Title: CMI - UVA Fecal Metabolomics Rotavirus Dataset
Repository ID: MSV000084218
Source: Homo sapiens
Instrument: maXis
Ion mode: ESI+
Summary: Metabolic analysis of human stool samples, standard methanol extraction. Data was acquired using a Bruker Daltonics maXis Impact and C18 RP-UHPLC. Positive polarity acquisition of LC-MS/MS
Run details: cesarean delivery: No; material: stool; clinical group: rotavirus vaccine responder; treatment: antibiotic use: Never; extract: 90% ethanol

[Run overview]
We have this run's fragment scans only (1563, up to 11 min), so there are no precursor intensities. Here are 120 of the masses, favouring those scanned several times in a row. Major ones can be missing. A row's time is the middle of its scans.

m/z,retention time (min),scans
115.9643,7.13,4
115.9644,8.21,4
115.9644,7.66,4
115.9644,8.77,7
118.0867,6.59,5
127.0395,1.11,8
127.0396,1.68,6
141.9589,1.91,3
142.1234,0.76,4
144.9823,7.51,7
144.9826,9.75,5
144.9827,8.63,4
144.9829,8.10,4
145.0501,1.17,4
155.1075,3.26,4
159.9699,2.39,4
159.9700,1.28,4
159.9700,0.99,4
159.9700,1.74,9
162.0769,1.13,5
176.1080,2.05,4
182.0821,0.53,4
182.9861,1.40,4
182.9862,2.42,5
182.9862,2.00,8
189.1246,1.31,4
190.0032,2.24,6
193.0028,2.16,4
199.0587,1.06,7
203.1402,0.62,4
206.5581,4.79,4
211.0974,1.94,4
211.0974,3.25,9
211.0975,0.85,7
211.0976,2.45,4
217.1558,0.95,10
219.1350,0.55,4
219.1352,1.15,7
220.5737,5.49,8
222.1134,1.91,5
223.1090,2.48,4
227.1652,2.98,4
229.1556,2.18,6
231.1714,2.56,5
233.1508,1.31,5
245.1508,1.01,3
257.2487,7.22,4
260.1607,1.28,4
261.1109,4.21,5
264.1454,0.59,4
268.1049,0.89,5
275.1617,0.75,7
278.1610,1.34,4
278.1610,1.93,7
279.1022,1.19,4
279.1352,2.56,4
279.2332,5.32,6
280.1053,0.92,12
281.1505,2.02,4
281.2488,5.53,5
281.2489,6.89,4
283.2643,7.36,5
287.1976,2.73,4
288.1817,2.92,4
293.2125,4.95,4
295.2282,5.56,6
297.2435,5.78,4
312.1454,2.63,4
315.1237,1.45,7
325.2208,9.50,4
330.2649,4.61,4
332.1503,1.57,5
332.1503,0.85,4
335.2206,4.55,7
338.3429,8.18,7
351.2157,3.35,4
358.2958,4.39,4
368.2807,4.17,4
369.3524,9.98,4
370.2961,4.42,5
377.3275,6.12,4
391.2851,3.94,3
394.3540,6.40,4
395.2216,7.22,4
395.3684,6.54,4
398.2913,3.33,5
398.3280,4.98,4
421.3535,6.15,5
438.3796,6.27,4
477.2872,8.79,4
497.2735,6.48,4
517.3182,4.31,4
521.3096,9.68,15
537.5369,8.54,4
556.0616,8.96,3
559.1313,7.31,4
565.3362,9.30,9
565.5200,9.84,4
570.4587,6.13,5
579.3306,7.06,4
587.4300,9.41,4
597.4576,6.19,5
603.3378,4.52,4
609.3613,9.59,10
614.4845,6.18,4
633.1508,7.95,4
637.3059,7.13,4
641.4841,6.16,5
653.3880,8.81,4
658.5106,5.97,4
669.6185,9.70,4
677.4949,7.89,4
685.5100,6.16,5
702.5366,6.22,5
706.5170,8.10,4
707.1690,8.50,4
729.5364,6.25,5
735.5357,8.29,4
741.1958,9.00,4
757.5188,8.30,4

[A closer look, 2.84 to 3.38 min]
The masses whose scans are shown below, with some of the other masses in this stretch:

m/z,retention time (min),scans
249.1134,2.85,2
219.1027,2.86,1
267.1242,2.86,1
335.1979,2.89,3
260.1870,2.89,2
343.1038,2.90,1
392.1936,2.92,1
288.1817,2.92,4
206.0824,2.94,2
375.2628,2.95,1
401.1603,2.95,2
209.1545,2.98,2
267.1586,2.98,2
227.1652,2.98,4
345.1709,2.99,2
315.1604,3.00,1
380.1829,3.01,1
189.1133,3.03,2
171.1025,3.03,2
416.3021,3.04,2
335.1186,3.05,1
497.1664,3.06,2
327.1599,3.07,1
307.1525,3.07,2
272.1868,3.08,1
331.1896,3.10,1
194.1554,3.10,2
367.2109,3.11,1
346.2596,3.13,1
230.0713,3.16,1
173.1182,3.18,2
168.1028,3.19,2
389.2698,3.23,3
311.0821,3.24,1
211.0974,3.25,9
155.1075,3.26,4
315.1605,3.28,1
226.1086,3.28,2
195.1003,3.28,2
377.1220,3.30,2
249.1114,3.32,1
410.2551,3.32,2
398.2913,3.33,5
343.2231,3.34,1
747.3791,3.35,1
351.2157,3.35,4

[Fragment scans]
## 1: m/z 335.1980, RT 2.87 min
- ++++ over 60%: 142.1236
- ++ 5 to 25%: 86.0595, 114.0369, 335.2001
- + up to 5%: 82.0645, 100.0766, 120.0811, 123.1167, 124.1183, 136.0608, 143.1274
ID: C18H27N2O4+; most likely C18H26N2O4 as [M+H]+. No structure assigned. Estimated probability 0.95.
Fragment ions: 335.2001 = C18H27N2O4+ (precursor); 142.1236 = C8H16NO+ (loss of C10H11NO3); 136.0608 = C4H10NO4+ (loss of C14H17N); 86.0595 = C4H8NO+

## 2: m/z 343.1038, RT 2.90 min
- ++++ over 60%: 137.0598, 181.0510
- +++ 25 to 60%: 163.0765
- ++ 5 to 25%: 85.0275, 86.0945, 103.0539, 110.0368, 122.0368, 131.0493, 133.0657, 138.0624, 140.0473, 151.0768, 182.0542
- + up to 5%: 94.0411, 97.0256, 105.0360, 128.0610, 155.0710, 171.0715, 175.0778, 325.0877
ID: The ion is C15H19O9+. Estimated probability 0.97.
Fragment ions: 181.0510 = C9H9O4+ (loss of C6H10O5); 163.0765 = C10H11O2+ (loss of C5H8O7); 155.0710 = C8H11O3+ (loss of C7H8O6); 151.0768 = C9H11O2+ (loss of C6H8O7); 137.0598 = C8H9O2+; 133.0657 = C9H9O+; 131.0493 = C9H7O+; 122.0368 = C7H6O2+•; 103.0539 = C8H7+

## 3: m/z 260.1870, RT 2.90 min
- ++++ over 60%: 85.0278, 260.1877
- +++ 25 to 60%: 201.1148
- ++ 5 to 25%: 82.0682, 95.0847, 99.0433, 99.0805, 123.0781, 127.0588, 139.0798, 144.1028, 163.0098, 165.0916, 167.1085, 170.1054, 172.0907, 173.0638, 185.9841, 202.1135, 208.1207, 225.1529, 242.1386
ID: The ion is C13H26NO4+. Estimated probability 0.97.
Fragment ions: 260.1877 = C13H26NO4+ (precursor); 165.0916 = C10H13O2+; 144.1028 = C7H14NO2+ (loss of C6H12O2); 99.0805 = C6H11O+ (loss of C7H15NO3); 85.0278 = C4H5O2+ (loss of C9H21NO2)

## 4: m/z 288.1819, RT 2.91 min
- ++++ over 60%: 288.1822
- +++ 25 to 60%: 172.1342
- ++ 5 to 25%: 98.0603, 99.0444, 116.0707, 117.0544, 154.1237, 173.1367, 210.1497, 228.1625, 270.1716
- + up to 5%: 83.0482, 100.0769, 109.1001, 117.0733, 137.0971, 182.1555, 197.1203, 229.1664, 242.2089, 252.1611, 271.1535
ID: The ion is C14H26NO5+. Estimated probability 0.99.
Fragment ions: 288.1822 = C14H26NO5+ (precursor); 270.1716 = C14H24NO4+ (loss of H2O); 252.1611 = C14H22NO3+ (loss of 2 H2O); 210.1497 = C12H20NO2+ (loss of C2H6O3); 182.1555 = C11H20NO+ (loss of C3H6O4); 172.1342 = C9H18NO2+ (loss of C5H8O3); 154.1237 = C9H16NO+ (loss of C5H10O4); 137.0971 = C9H13O+ (loss of C5H13NO4); 117.0544 = C5H9O3+ (loss of C9H17NO2); 116.0707 = C5H10NO2+ (loss of C9H16O3); 100.0769 = C5H10NO+ (loss of C9H16O4); 99.0444 = C5H7O2+ (loss of C9H19NO3); 98.0603 = C5H8NO+ (loss of C9H18O4)

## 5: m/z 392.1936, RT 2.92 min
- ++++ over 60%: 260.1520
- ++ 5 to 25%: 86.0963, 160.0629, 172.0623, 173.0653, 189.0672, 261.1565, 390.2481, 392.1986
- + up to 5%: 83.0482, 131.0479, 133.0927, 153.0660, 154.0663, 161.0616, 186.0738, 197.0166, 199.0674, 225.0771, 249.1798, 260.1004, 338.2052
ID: C18H26N5O5+; most likely C18H25N5O5 as [M+H]+. No structure assigned. Estimated probability 0.90.
Fragment ions: 392.1986 = C18H26N5O5+ (precursor); 260.1520 = C13H18N5O+ (loss of C5H8O4); 189.0672 = C10H9N2O2+; 172.0623 = C8H6N5+; 160.0629 = C7H6N5+; 86.0963 = C5H12N+
Structure candidates for C18H25N5O5 [M+H]+, most likely first: 0.19 CCCCCC(O)c1cnc2c3ncn(C4OC(CO)C(O)C4O)c3ncn12 (in silico); 0.12 CCCCCC(O)C#Cc1nc(N)c2ncn(C3OC(CO)C(O)C3O)c2n1; 0.69 something else

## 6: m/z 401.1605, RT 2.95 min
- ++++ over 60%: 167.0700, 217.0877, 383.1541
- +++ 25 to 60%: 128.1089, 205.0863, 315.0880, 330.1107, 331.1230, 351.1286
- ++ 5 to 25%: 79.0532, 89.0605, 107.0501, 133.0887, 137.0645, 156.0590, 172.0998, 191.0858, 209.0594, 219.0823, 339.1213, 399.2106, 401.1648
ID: The ion is C22H25O7+. Estimated probability 0.98. Likely class: Furanoid lignans.
Fragment ions: 401.1648 = C22H25O7+ (precursor); 330.1107 = C18H18O6+•; 315.0880 = C17H15O6+ (loss of C5H10O); 219.0823 = C16H11O+ (loss of C6H14O6); 217.0877 = C13H13O3+ (loss of C9H12O4); 209.0594 = C14H9O2+ (loss of C8H16O5); 205.0863 = C12H13O3+ (loss of C10H12O4); 191.0858 = C15H11+; 167.0700 = C9H11O3+; 107.0501 = C7H7O+; 89.0605 = C4H9O2+

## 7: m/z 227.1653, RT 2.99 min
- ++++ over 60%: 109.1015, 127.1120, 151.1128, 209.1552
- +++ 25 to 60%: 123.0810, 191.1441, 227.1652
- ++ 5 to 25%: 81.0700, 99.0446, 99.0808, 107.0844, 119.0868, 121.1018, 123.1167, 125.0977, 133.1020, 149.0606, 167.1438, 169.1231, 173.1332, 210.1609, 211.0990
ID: The ion is C13H23O3+. Estimated probability 1.00.
Fragment ions: 227.1652 = C13H23O3+ (precursor); 209.1552 = C13H21O2+ (loss of H2O); 191.1441 = C13H19O+ (loss of 2 H2O); 173.1332 = C13H17+ (loss of 3 H2O); 169.1231 = C10H17O2+ (loss of C3H6O); 167.1438 = C11H19O+ (loss of C2H4O2); 151.1128 = C10H15O+ (loss of C3H8O2); 133.1020 = C10H13+; 127.1120 = C8H15O+ (loss of C5H8O2); 123.1167 = C9H15+ (loss of C4H8O3); 123.0810 = C8H11O+ (loss of C5H12O2); 121.1018 = C9H13+ (loss of C4H10O3); 119.0868 = C9H11+; 109.1015 = C8H13+ (loss of C5H10O3); 99.0808 = C6H11O+ (loss of C7H12O2); 99.0446 = C5H7O2+ (loss of C8H16O); 81.0700 = C6H9+ (loss of C7H14O3)

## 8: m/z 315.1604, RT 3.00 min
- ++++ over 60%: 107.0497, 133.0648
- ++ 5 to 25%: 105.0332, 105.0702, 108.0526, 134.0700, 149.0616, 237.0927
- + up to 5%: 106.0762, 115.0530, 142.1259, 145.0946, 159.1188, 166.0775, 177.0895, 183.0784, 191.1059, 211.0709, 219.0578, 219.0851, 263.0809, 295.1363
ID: [M+H]+ of C19H22O4; a weak lead is Platyphyllonol, O=C(CCc1ccc(O)cc1)CC(O)CCc1ccc(O)cc1 or something close to it. Estimated probability 0.65.
Fragment ions: 237.0927 = C16H13O2+; 133.0648 = C9H9O+ (loss of C10H14O3); 107.0497 = C7H7O+; 105.0702 = C8H9+; 105.0332 = C7H5O+
Structure candidates for C19H22O4 [M+H]+, most likely first: 0.35 Platyphyllonol, O=C(CCc1ccc(O)cc1)CC(O)CCc1ccc(O)cc1; 0.65 something else

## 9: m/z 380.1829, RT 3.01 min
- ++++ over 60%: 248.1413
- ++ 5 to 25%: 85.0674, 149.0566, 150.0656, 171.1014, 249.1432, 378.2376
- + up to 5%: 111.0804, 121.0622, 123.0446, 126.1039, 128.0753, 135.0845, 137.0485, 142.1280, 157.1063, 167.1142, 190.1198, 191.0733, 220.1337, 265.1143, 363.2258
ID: Best ion formula, uncertain: C18H26N3O6+. Estimated probability 0.59.
Fragment ions: 248.1413 = C13H18N3O2+ (loss of C5H8O4); 171.1014 = C9H15O3+; 149.0566 = C4H9N2O4+; 111.0804 = C7H11O+

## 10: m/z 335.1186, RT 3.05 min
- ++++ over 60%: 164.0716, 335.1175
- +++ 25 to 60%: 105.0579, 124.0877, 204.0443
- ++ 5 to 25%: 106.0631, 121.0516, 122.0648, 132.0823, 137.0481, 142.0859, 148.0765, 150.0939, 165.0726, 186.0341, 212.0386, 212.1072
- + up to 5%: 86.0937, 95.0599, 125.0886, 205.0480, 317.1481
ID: C15H19N4O3S+; most likely C15H18N4O3S as [M+H]+. No structure assigned. Estimated probability 0.77.
Fragment ions: 335.1175 = C15H19N4O3S+ (precursor); 212.1072 = C14H14NO+ (loss of CH5N3O2S); 212.0386 = C9H10NO3S+ (loss of C6H9N3); 164.0716 = C9H10NO2+ (loss of C6H9N3OS); 148.0765 = C9H10NO+ (loss of C6H9N3O2S); 137.0481 = C7H7NO2+•; 124.0877 = C6H10N3+; 122.0648 = C4H12NOS+; 121.0516 = C5H5N4+; 105.0579 = C7H7N+•

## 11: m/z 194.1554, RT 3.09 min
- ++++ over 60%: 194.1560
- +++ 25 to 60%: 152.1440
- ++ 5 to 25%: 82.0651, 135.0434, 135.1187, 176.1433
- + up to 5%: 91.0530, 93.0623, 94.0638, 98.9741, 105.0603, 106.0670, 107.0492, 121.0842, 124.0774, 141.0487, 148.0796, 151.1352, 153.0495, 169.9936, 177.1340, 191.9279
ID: Best ion formula, uncertain: C12H20NO+. Estimated probability 0.86.
Fragment ions: 194.1560 = C12H20NO+ (precursor); 176.1433 = C12H18N+ (loss of H2O); 152.1440 = C10H18N+ (loss of C2H2O); 107.0492 = C7H7O+ (loss of C5H13N); 82.0651 = C5H8N+ (loss of C7H12O)

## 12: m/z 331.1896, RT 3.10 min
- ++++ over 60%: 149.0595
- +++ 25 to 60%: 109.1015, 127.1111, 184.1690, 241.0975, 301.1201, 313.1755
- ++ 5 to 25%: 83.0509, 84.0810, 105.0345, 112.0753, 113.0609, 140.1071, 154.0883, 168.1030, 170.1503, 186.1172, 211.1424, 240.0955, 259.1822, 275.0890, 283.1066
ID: Best ion formula, uncertain: C15H27N2O6+. This scan alone may not settle the call.

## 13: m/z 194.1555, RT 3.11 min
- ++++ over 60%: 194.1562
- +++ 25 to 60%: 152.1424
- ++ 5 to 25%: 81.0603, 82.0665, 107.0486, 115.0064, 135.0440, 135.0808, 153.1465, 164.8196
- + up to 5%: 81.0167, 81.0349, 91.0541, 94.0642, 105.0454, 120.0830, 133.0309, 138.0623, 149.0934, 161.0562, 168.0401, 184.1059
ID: Precursor loses C3H9N to 135.0808. Low-mass fragments fit 91.0541 C7H7+.

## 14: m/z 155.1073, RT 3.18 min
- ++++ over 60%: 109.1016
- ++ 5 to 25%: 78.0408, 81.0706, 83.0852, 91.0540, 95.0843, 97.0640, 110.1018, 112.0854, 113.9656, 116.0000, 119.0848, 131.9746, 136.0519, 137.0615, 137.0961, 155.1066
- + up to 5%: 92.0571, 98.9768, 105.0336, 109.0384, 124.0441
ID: The ion is C9H15O2+. Estimated probability 1.00.
Fragment ions: 155.1066 = C9H15O2+ (precursor); 137.0961 = C9H13O+ (loss of H2O); 109.1016 = C8H13+ (loss of CH2O2); 91.0540 = C7H7+; 83.0852 = C6H11+ (loss of C3H4O2); 81.0706 = C6H9+ (loss of C3H6O2)

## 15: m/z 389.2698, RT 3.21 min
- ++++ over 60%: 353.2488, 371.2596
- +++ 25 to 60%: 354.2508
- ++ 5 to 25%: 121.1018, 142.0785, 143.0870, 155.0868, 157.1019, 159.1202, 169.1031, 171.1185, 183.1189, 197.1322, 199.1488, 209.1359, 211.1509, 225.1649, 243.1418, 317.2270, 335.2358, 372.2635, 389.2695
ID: The ion is C24H37O4+. Estimated probability 1.00.
Fragment ions: 389.2695 = C24H37O4+ (precursor); 371.2596 = C24H35O3+ (loss of H2O); 353.2488 = C24H33O2+ (loss of 2 H2O); 317.2270 = C24H29+; 225.1649 = C17H21+ (loss of C7H16O4); 199.1488 = C15H19+ (loss of C9H18O4); 197.1322 = C15H17+ (loss of C9H20O4); 171.1185 = C13H15+; 157.1019 = C12H13+; 155.0868 = C12H11+; 143.0870 = C11H11+; 121.1018 = C9H13+
Structure candidates, most likely first: 0.04 3beta-Hydroxy-11-oxo-5beta-chol-8-en-24-oic Acid, CC(CCC(=O)O)C1CCC2C3=C(C(=O)CC21C)C1(C)CCC(O)CC1CC3 as [M+H]+; 0.04 3,12-Diketocholanic acid, CC(CCC(=O)O)C1CCC2C3CCC4CC(=O)CCC4(C)C3CC(=O)C12C as [M+H]+; 0.03 3beta,7alpha,12alpha-Trihydroxychol-5-en-24-oic Acid, CC(CCC(=O)O)C1CCC2C3C(O)C=C4CC(O)CCC4(C)C3CC(O)C12C as [M+H-H2O]+; 0.89 something else

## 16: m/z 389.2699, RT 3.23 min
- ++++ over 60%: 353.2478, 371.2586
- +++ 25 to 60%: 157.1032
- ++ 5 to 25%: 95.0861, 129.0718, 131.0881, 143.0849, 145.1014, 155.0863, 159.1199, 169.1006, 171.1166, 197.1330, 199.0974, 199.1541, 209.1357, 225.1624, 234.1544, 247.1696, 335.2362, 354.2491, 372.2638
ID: The ion is C24H37O4+. Estimated probability 1.00.
Fragment ions: 371.2586 = C24H35O3+ (loss of H2O); 353.2478 = C24H33O2+ (loss of 2 H2O); 335.2362 = C24H31O+ (loss of 3 H2O); 247.1696 = C16H23O2+ (loss of C8H14O2); 199.0974 = C10H15O4+ (loss of C14H22); 197.1330 = C15H17+ (loss of C9H20O4); 171.1166 = C13H15+; 155.0863 = C12H11+; 145.1014 = C11H13+; 95.0861 = C7H11+
Structure candidates, most likely first: 0.07 CC(CCC(=O)O)C1CCC2C3C(O)C(O)C4CC(O)CCC4(C)C3CC(O)C12C as [M+H-2H2O]+; 0.03 3beta,7alpha,12alpha-Trihydroxychol-5-en-24-oic Acid, CC(CCC(=O)O)C1CCC2C3C(O)C=C4CC(O)CCC4(C)C3CC(O)C12C as [M+H-H2O]+; 0.90 something else

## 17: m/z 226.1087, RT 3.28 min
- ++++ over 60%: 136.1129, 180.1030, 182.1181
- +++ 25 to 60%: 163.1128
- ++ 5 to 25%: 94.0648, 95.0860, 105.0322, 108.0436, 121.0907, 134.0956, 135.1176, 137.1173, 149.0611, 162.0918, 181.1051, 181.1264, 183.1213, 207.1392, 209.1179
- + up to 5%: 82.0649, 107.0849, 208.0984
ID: C11H16NO4+; most likely C11H15NO4 as [M+H]+. No structure assigned. Estimated probability 0.97.
Fragment ions: 208.0984 = C11H14NO3+ (loss of H2O); 182.1181 = C10H16NO2+ (loss of CO2); 180.1030 = C10H14NO2+ (loss of CH2O2); 162.0918 = C10H12NO+ (loss of CH2O2 + H2O); 149.0611 = C9H9O2+ (loss of C2H7NO2); 136.1129 = C9H14N+ (loss of C2H2O4); 135.1176 = C10H15+ (loss of CHNO4); 95.0860 = C7H11+ (loss of C4H5NO4); 94.0648 = C6H8N+ (loss of C5H8O4); 82.0649 = C5H8N+ (loss of C6H8O4)

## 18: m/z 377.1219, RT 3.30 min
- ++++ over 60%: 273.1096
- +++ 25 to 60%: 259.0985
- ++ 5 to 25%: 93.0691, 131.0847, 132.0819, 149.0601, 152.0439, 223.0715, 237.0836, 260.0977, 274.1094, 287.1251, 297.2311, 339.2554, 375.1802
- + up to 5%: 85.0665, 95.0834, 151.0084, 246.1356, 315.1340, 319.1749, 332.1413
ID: Best ion formula, uncertain: C17H22NaO8+. Estimated probability 0.80.
Fragment ions: 287.1251 = C15H20NaO4+ (loss of C2H2O4); 273.1096 = C14H18NaO4+ (loss of C3H4O4); 259.0985 = C15H15O4+; 149.0601 = C9H9O2+

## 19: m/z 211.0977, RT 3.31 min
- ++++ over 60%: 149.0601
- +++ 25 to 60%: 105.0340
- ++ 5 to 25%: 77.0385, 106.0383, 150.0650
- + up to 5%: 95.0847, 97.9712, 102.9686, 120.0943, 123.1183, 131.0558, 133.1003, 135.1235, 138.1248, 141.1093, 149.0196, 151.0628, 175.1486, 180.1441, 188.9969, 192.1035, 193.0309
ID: C11H15O4+; most likely C11H14O4 as [M+H]+. No structure assigned. Estimated probability 0.94.
Fragment ions: 149.0601 = C9H9O2+ (loss of C2H6O2); 105.0340 = C7H5O+ (loss of C4H10O3); 77.0385 = C6H5+ (loss of C5H10O4)
Structure candidates for C11H14O4 [M+H]+, most likely first: 0.38 2-(2-Hydroxyethoxy)ethyl benzoate, O=C(OCCOCCO)c1ccccc1; 0.07 2-(methoxymethoxy)ethyl benzoate, COCOCCOC(=O)c1ccccc1; 0.55 something else

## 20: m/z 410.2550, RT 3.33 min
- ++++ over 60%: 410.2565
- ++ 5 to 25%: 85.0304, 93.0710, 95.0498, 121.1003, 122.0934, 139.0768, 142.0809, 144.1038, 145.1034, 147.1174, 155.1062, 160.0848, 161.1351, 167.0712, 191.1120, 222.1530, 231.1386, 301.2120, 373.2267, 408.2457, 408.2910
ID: Best ion formula, uncertain: C22H36NO6+.

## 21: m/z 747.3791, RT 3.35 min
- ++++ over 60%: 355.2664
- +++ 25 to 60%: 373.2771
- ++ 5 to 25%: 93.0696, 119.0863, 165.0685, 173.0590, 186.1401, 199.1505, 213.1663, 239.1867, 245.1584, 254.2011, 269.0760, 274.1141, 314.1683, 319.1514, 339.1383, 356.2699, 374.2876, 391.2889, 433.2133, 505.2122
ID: C36H59O16+; most likely C36H58O16 as [M+H]+. No structure assigned. This scan alone may not settle the call. Estimated probability 0.82.
Fragment ions: 505.2122 = C19H37O15+; 373.2771 = C24H37O3+; 355.2664 = C24H35O2+; 339.1383 = C24H19O2+; 119.0863 = C9H11+; 93.0696 = C7H9+
Structure candidates for C36H58O16 [M+H]+, most likely first: 0.07 CC(CCC(=O)O)C1CCC2C3C(O)CC4CC(OC5OC(C(=O)O)C(OC6OC(CO)C(O)C(O)C6O)C(O)C5O)CCC4(C)C3CC(O)C12C (in silico); 0.05 CC(CCC(=O)O)C1CCC2C3C(O)CC4CC(OC5OC(C(=O)O)C(O)C(OC6OC(CO)C(O)C(O)C6O)C5O)CCC4(C)C3CC(O)C12C (in silico); 0.88 something else

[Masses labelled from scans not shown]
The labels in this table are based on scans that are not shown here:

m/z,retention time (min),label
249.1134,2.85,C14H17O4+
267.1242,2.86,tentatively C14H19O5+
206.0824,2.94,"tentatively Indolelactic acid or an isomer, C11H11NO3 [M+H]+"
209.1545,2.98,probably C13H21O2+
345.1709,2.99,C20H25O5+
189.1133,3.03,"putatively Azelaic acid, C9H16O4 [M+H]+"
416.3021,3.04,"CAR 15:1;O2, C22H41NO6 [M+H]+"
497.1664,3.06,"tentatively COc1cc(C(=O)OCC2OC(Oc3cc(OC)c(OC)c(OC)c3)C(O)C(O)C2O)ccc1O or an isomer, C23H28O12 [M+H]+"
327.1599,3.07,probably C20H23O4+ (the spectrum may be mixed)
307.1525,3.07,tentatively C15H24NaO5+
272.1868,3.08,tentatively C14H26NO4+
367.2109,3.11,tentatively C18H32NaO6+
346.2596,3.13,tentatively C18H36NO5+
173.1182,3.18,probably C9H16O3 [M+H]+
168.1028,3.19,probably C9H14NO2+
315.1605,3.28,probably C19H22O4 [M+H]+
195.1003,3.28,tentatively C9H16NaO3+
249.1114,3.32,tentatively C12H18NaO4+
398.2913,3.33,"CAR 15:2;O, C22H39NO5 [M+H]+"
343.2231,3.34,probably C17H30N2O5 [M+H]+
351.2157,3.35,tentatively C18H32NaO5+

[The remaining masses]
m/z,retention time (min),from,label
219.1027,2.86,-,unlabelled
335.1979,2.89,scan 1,probably C18H26N2O4 [M+H]+
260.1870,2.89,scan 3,C13H26NO4+
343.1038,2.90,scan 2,C15H19O9+
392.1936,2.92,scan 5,probably C18H25N5O5 [M+H]+
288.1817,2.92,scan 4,C14H26NO5+
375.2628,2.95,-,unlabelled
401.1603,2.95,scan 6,C22H25O7+
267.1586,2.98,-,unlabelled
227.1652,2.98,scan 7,C13H23O3+
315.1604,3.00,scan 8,"tentatively Platyphyllonol or an isomer, C19H22O4 [M+H]+"
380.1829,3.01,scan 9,tentatively C18H26N3O6+
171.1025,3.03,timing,probably [M+H-H2O]+ of the molecule that gives 189.1133 (putatively Azelaic acid)
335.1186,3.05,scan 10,probably C15H18N4O3S [M+H]+
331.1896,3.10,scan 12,tentatively C15H27N2O6+
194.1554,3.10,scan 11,tentatively C12H20NO+
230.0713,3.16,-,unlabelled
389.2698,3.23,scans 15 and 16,C24H37O4+
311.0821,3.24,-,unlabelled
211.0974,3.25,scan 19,probably C11H14O4 [M+H]+
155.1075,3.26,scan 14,C9H15O2+
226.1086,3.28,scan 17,probably C11H15NO4 [M+H]+
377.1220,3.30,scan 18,tentatively C17H22NaO8+
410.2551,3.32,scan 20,tentatively C22H36NO6+
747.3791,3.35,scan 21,probably C36H58O16 [M+H]+

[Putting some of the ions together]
- At 3.03 min, 2 masses probably come from one molecule, putatively Azelaic acid (C9H16O4): 189.1133 [M+H]+ and 171.1025 [M+H-H2O]+.